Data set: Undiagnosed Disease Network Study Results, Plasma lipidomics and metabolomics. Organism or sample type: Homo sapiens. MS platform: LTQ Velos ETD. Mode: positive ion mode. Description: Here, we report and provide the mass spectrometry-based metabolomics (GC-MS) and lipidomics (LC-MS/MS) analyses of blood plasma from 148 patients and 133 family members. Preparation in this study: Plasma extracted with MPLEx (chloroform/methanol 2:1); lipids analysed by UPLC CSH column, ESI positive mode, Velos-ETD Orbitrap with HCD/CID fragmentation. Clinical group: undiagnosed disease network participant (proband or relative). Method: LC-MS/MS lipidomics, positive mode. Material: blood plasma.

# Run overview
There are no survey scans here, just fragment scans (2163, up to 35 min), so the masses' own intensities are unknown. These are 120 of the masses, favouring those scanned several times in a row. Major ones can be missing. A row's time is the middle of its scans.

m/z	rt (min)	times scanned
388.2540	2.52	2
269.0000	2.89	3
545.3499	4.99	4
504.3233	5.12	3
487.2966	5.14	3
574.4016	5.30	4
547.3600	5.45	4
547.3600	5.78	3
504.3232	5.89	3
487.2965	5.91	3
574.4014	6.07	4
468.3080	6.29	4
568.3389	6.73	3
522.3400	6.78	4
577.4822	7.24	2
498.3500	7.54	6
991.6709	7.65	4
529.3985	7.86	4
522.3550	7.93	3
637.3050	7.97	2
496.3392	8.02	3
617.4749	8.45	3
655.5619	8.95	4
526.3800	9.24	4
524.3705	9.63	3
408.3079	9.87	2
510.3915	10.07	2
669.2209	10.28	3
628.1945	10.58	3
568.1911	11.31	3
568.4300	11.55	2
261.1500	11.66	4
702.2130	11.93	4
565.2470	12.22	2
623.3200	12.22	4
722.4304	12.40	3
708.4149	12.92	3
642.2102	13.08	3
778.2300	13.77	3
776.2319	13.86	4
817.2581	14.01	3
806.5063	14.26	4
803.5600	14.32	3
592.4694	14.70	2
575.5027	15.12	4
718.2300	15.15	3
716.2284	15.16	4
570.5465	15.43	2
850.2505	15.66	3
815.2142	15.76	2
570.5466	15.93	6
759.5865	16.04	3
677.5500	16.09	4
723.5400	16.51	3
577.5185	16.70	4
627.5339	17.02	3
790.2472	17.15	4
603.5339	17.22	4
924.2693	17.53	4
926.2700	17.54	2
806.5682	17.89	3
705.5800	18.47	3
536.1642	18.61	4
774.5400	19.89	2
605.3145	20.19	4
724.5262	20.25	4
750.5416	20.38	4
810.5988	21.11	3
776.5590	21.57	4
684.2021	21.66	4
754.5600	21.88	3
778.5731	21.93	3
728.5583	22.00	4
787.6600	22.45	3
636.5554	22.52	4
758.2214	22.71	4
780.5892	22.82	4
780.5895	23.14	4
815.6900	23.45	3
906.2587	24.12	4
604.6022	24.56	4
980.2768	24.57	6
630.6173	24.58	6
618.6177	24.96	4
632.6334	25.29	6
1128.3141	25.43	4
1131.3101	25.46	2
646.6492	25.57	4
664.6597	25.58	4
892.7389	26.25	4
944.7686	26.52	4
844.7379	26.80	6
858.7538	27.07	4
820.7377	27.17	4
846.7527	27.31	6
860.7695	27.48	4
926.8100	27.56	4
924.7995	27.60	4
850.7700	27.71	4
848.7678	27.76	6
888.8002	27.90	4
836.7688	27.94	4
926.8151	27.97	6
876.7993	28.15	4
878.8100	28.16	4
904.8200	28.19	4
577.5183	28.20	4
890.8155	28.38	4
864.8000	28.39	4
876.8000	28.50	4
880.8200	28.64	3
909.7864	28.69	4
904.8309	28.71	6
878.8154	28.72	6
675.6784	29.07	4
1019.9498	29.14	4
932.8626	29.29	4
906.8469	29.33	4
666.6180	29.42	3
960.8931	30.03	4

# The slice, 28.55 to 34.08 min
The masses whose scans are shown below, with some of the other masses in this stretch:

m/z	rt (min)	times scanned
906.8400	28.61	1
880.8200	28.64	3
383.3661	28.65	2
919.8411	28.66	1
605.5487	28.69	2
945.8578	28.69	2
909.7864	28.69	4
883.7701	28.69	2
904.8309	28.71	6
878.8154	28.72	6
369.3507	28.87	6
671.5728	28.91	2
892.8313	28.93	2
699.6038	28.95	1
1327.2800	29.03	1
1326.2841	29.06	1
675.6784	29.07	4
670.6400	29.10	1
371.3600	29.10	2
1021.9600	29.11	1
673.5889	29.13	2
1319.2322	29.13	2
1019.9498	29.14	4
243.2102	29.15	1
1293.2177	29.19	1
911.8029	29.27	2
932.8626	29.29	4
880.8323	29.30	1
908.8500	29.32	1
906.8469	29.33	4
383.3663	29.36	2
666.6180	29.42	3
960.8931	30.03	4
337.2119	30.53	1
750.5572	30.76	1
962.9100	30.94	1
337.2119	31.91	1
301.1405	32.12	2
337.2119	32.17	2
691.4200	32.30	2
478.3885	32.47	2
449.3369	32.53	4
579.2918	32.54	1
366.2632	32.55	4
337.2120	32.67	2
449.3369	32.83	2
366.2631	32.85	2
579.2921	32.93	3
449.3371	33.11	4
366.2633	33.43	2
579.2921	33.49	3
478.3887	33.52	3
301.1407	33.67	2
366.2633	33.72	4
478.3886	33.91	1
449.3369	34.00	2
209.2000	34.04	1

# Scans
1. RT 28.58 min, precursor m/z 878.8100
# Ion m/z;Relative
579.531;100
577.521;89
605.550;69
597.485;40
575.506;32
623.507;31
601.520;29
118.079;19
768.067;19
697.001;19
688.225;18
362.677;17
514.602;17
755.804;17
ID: Ion formula probably C55H106NO6+. The selected precursor is its M+2 isotope peak.

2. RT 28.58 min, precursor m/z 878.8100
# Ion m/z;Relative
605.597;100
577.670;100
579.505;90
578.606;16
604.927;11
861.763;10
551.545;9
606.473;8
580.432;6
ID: Ion formula probably C55H106NO6+. The selected precursor is its M+2 isotope peak.

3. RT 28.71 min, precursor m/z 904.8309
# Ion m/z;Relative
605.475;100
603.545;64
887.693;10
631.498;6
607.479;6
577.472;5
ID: Ion formula C57H110NO6+; adduct and structure open. A better scan would help confirm this. Some main peaks are unassigned, so the spectrum may be mixed.

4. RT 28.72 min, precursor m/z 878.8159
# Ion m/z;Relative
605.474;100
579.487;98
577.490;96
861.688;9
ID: Ion formula probably C55H108NO6+. Some main peaks are unassigned, so the spectrum may be mixed.

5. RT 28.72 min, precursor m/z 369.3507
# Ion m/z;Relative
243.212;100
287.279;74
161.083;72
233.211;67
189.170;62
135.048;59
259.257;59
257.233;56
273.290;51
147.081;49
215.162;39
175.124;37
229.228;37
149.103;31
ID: Ion formula probably C27H45+. Some main peaks are unassigned, so the spectrum may be mixed.

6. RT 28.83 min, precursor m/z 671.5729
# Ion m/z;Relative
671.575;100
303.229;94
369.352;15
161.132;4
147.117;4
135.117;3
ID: Tentatively the lipid CE 18:2 (C45H76O2, [M+Na]+). Estimated probability 0.58.
Peaks: 671.575 = precursor; 369.352 = C27H45+; 303.229 = C18H32NaO2+; 161.132 = C12H17+; 147.117 = C11H15+

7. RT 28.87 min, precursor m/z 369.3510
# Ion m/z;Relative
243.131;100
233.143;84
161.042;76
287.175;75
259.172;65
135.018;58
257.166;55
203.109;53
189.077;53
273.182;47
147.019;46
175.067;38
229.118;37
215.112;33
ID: Ion formula C27H45+; adduct and structure open. A better scan would help confirm this. Some main peaks are unassigned, so the spectrum may be mixed.

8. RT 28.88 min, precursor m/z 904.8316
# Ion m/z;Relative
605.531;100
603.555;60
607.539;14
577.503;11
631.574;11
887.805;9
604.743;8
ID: Ion formula probably C57H110NO6+. Some main peaks are unassigned, so the spectrum may be mixed.

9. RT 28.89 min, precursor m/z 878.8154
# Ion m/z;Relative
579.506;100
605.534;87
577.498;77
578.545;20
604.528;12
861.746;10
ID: Ion formula probably C55H108NO6+. A better scan would help confirm this. Some main peaks are unassigned, so the spectrum may be mixed.

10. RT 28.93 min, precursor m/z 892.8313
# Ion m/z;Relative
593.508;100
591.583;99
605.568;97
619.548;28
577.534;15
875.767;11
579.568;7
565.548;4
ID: Ion formula probably C56H110NO6+.

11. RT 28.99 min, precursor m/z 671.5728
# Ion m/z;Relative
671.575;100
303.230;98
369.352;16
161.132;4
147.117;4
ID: Tentatively the lipid CE 18:2 (C45H76O2, [M+Na]+). Estimated probability 0.58.
Peaks: 671.575 = precursor; 369.352 = C27H45+; 303.230 = C18H32NaO2+; 161.132 = C12H17+; 147.117 = C11H15+

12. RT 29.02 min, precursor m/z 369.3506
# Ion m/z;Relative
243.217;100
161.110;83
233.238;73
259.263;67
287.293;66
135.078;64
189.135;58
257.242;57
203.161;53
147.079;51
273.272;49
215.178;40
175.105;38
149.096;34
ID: Ion formula probably C27H45+. A better scan would help confirm this. Some main peaks are unassigned, so the spectrum may be mixed.

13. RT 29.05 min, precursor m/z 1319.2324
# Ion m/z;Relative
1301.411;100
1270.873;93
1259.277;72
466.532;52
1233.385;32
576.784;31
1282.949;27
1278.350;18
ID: Ion formula probably C90H160NO4+. Another ion of the same compound would help confirm this.

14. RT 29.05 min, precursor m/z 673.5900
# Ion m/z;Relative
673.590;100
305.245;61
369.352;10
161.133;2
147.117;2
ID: C45H78NaO2+; most likely C45H78O2 as [M+Na]+. No structure assigned. Estimated probability 0.81.
Peaks: 673.590 = precursor; 369.352 = C27H45+; 305.245 = C18H34NaO2+

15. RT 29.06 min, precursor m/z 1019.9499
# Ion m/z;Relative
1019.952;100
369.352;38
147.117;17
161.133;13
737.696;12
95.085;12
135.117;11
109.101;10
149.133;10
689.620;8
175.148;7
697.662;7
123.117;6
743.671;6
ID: C72H123O2+; most likely C72H122O2 as [M+H]+. No structure assigned. A better scan would help confirm this. Estimated probability 0.71.
Peaks: 1019.952 = precursor; 743.671 = C52H87O2+; 737.696 = C54H89+; 369.352 = C27H45+; 175.148 = C13H19+; 161.133 = C12H17+; 149.133 = C11H17+; 147.117 = C11H15+; 135.117 = C10H15+; 123.117 = C9H15+; 109.101 = C8H13+; 95.085 = C7H11+
Candidates for C72H122O2 [M+H]+, with the chance of each: CC(C)CCCC(C)C1CCC2C3CC=C4CC(CCCCCCCCC=CCCCCCCCC(=O)OC5CCC6(C)C(=CCC7C6CCC6(C)C(C(C)CCCC(C)C)CCC76)C5)CCC4(C)C3CCC12C: 25%; not listed: 75%

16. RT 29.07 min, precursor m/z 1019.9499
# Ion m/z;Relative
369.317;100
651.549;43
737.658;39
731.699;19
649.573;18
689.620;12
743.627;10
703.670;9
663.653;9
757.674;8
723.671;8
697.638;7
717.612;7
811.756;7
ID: Ion formula probably C72H123O2+. A better scan would help confirm this.

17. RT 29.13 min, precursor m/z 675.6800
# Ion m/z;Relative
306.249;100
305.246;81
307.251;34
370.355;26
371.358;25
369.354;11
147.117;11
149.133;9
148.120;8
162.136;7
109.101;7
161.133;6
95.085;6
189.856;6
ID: Small ions: 161.133 C12H17+, 149.133 C11H17+, 147.117 C11H15+, 109.101 C8H13+, 95.085 C7H11+. Formula: undetermined. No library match.

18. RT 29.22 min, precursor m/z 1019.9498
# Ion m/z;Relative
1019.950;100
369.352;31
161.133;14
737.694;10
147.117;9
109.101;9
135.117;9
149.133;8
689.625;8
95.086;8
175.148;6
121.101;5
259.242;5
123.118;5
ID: Tentatively CC(C)CCCC(C)C1CCC2C3CC=C4CC(CCCCCCCCC=CCCCCCCCC(=O)OC5CCC6(C)C(=CCC7C6CCC6(C)C(C(C)CCCC(C)C)CCC76)C5)CCC4(C)C3CCC12C or a related isomer (C72H122O2, [M+H]+). Estimated probability 0.50.
Peaks: 1019.950 = precursor; 737.694 = C54H89+; 689.625 = C48H81O2+; 369.352 = C27H45+; 259.242 = C19H31+; 175.148 = C13H19+; 161.133 = C12H17+; 149.133 = C11H17+; 147.117 = C11H15+; 135.117 = C10H15+; 123.118 = C9H15+; 121.101 = C9H13+; 109.101 = C8H13+; 95.086 = C7H11+
Candidates for C72H122O2 [M+H]+, with the chance of each: CC(C)CCCC(C)C1CCC2C3CC=C4CC(CCCCCCCCC=CCCCCCCCC(=O)OC5CCC6(C)C(=CCC7C6CCC6(C)C(C(C)CCCC(C)C)CCC76)C5)CCC4(C)C3CCC12C: 40%; not listed: 60%

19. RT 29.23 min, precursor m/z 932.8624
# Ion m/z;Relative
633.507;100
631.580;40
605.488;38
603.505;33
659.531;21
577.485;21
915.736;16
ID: Ion formula probably C59H114NO6+. Some main peaks are unassigned, so the spectrum may be mixed.

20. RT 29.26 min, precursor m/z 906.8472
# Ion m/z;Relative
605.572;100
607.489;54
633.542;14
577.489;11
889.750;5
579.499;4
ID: Ion formula probably C57H112NO6+. A better scan would help confirm this. Estimated probability 0.79.

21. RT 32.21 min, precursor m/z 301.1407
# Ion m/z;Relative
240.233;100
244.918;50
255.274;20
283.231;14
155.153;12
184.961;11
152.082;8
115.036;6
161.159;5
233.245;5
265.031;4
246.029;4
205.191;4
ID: Ion formula probably C16H22NaO4+. A better scan would help confirm this. Some main peaks are unassigned, so the spectrum may be mixed.

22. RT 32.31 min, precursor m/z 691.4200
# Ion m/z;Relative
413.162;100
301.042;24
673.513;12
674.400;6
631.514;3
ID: Ion formula probably C40H60NaO8+. A better scan would help confirm this.

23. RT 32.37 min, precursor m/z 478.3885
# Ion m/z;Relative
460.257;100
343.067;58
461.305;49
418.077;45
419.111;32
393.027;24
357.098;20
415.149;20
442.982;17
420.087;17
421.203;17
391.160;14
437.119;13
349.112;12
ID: Ion formula probably C29H52NO4+. Some main peaks are unassigned, so the spectrum may be mixed.

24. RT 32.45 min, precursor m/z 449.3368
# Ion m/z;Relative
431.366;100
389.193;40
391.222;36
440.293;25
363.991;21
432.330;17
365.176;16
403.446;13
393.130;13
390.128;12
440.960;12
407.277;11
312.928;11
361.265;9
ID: Ion formula probably C26H45N2O4+. A better scan would help confirm this. Some main peaks are unassigned, so the spectrum may be mixed.

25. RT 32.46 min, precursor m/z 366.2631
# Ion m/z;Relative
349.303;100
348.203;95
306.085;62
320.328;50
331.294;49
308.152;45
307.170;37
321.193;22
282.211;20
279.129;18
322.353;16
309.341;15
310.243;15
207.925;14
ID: Ion formula probably C21H36NO4+. Some main peaks are unassigned, so the spectrum may be mixed.

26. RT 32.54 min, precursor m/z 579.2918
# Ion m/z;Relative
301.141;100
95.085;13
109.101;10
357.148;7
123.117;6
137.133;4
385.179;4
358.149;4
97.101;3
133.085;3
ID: Ion formula probably C32H44NaO8+. Estimated probability 0.59.
Peaks: 385.179 = C24H26NaO3+; 301.141 = C16H22NaO4+; 137.133 = C10H17+; 123.117 = C9H15+; 109.101 = C8H13+; 95.085 = C7H11+

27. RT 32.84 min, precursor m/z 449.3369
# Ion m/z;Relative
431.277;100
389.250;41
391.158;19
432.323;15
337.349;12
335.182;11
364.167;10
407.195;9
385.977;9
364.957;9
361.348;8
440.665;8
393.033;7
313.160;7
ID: Ion formula probably C26H45N2O4+. A better scan would help confirm this. Some main peaks are unassigned, so the spectrum may be mixed.

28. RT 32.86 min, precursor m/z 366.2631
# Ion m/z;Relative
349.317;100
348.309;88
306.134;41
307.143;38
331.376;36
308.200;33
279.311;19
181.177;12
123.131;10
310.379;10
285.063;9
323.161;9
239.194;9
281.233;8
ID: Ion formula probably C21H36NO4+. Some main peaks are unassigned, so the spectrum may be mixed.

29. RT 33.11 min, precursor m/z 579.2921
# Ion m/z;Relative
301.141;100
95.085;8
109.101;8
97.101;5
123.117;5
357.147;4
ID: Ion formula probably C32H44NaO8+. Estimated probability 0.59.
Peaks: 357.147 = C22H22NaO3+; 301.141 = C16H22NaO4+; 123.117 = C9H15+; 109.101 = C8H13+; 97.101 = C7H13+; 95.085 = C7H11+

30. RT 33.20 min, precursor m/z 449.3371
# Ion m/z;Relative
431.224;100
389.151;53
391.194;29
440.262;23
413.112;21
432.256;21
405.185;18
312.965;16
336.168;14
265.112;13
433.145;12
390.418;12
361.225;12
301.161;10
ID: Ion formula probably C26H45N2O4+. A better scan would help confirm this. Some main peaks are unassigned, so the spectrum may be mixed.

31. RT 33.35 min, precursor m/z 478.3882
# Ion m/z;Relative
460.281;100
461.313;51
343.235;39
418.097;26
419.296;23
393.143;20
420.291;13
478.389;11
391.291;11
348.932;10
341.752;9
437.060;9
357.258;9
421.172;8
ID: Ion formula probably C29H52NO4+. A better scan would help confirm this. Some main peaks are unassigned, so the spectrum may be mixed.

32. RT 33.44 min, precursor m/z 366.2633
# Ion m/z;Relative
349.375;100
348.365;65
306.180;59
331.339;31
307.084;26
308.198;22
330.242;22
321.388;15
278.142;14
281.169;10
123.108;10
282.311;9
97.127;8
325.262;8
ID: Ion formula probably C21H36NO4+. Some main peaks are unassigned, so the spectrum may be mixed.

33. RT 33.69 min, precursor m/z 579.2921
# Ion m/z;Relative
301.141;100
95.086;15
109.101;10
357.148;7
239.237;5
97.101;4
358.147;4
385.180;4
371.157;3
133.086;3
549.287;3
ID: Ion formula probably C32H44NaO8+. Estimated probability 0.59.
Peaks: 301.141 = C16H22NaO4+; 239.237 = C16H31O+; 109.101 = C8H13+; 97.101 = C7H13+; 95.086 = C7H11+

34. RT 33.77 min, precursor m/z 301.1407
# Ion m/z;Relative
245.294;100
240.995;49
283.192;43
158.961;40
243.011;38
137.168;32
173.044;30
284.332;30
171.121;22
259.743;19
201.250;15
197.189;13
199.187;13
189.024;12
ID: Ion formula probably C16H22NaO4+. A better scan would help confirm this.

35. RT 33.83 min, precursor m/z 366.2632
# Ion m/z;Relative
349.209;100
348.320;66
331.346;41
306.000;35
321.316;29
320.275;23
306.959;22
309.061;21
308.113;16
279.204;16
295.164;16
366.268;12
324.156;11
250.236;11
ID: Ion formula probably C21H36NO4+. Some main peaks are unassigned, so the spectrum may be mixed.

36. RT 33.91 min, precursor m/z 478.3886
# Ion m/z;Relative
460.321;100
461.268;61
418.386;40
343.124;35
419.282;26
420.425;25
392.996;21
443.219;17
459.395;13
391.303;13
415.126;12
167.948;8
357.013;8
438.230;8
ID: Ion formula probably C29H52NO4+. A better scan would help confirm this. Some main peaks are unassigned, so the spectrum may be mixed.

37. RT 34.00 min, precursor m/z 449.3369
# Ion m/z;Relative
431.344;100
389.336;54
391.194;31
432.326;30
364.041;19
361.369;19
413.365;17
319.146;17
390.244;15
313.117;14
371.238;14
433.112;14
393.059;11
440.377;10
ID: Ion formula probably C26H45N2O4+. A better scan would help confirm this. Some main peaks are unassigned, so the spectrum may be mixed.

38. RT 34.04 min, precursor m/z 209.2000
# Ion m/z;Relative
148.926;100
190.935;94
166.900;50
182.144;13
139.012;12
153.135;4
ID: Likely siloxane background ion. A better scan would help confirm this. Estimated probability 0.82.

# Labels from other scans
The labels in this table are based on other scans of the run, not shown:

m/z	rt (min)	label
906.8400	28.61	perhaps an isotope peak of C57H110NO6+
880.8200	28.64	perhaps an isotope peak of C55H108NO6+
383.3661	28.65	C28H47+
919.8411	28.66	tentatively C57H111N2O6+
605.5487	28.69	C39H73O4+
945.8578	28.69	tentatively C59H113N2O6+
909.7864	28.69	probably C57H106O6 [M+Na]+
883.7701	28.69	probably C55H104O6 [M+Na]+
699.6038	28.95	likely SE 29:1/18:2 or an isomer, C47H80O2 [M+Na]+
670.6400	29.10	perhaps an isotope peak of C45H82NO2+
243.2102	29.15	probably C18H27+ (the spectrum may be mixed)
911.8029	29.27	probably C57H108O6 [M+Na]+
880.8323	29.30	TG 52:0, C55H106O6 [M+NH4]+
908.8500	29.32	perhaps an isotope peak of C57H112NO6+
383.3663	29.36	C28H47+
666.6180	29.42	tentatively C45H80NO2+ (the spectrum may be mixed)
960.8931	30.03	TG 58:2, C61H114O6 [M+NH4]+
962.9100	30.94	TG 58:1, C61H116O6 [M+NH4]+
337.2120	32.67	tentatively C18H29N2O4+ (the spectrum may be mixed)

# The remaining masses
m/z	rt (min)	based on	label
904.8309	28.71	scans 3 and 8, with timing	probably [M+NH4]+ of the molecule that gives 909.7864 (C57H106O6)
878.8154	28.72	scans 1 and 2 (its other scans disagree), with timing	probably [M+NH4]+ of the molecule that gives 883.7701 (C55H104O6)
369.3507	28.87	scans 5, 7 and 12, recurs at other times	tentatively C27H45+ (the spectrum may be mixed) (perhaps background, or a peak's tail)
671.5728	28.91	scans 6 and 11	tentatively CE 18:2, C45H76O2 [M+Na]+
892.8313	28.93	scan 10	tentatively C56H110NO6+
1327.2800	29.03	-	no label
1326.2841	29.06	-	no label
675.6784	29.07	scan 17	no label
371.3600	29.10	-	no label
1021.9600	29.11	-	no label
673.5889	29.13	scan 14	probably C45H78O2 [M+Na]+
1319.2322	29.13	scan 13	tentatively C90H160NO4+
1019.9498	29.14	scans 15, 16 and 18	tentatively CC(C)CCCC(C)C1CCC2C3CC=C4CC(CCCCCCCCC=CCCCCCCCC(=O)OC5CCC6(C)C(=CCC7C6CCC6(C)C(C(C)CCCC(C)C)CCC76)C5)CCC4(C)C3CCC12C or an isomer, C72H122O2 [M+H]+
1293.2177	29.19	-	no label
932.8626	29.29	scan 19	tentatively C59H114NO6+ (the spectrum may be mixed)
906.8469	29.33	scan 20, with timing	probably [M+NH4]+ of the molecule that gives 911.8029 (C57H108O6)
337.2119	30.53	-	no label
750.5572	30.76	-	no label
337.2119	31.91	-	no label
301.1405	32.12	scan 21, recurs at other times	tentatively C16H22NaO4+ (the spectrum may be mixed) (perhaps background, or a peak's tail)
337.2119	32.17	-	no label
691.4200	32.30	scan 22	tentatively C40H60NaO8+
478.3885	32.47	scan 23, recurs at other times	tentatively C29H52NO4+ (the spectrum may be mixed) (perhaps background, or a peak's tail)
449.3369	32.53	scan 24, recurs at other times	tentatively C26H45N2O4+ (the spectrum may be mixed) (perhaps background, or a peak's tail)
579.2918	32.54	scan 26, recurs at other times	tentatively C32H44NaO8+ (perhaps background, or a peak's tail)
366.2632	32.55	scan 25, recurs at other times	tentatively C21H36NO4+ (the spectrum may be mixed) (perhaps background, or a peak's tail)
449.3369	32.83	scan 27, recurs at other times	tentatively C26H45N2O4+ (the spectrum may be mixed) (perhaps background, or a peak's tail)
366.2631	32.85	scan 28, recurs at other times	tentatively C21H36NO4+ (the spectrum may be mixed) (perhaps background, or a peak's tail)
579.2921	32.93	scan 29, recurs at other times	tentatively C32H44NaO8+ (perhaps background, or a peak's tail)
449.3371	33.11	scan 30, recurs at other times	tentatively C26H45N2O4+ (the spectrum may be mixed) (perhaps background, or a peak's tail)
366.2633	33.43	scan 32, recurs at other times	tentatively C21H36NO4+ (the spectrum may be mixed) (perhaps background, or a peak's tail)
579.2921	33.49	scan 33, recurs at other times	tentatively C32H44NaO8+ (perhaps background, or a peak's tail)
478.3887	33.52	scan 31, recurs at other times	tentatively C29H52NO4+ (the spectrum may be mixed) (perhaps background, or a peak's tail)
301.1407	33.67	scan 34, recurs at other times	tentatively C16H22NaO4+ (perhaps background, or a peak's tail)
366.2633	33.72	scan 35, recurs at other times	tentatively C21H36NO4+ (the spectrum may be mixed) (perhaps background, or a peak's tail)
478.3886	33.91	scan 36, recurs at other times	tentatively C29H52NO4+ (the spectrum may be mixed) (perhaps background, or a peak's tail)
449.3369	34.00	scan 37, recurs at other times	tentatively C26H45N2O4+ (the spectrum may be mixed) (perhaps background, or a peak's tail)
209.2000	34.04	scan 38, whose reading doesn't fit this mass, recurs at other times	no label (perhaps background, or a peak's tail)

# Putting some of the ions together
- At 28.69 min, 2 masses probably come from one molecule, C57H106O6: 909.7864 [M+Na]+ and 904.8309 [M+NH4]+.
- At 28.69 min, 2 masses probably come from one molecule, C55H104O6: 883.7701 [M+Na]+ and 878.8154 [M+NH4]+.
- At 29.27 min, 2 masses probably come from one molecule, C57H108O6: 911.8029 [M+Na]+ and 906.8469 [M+NH4]+.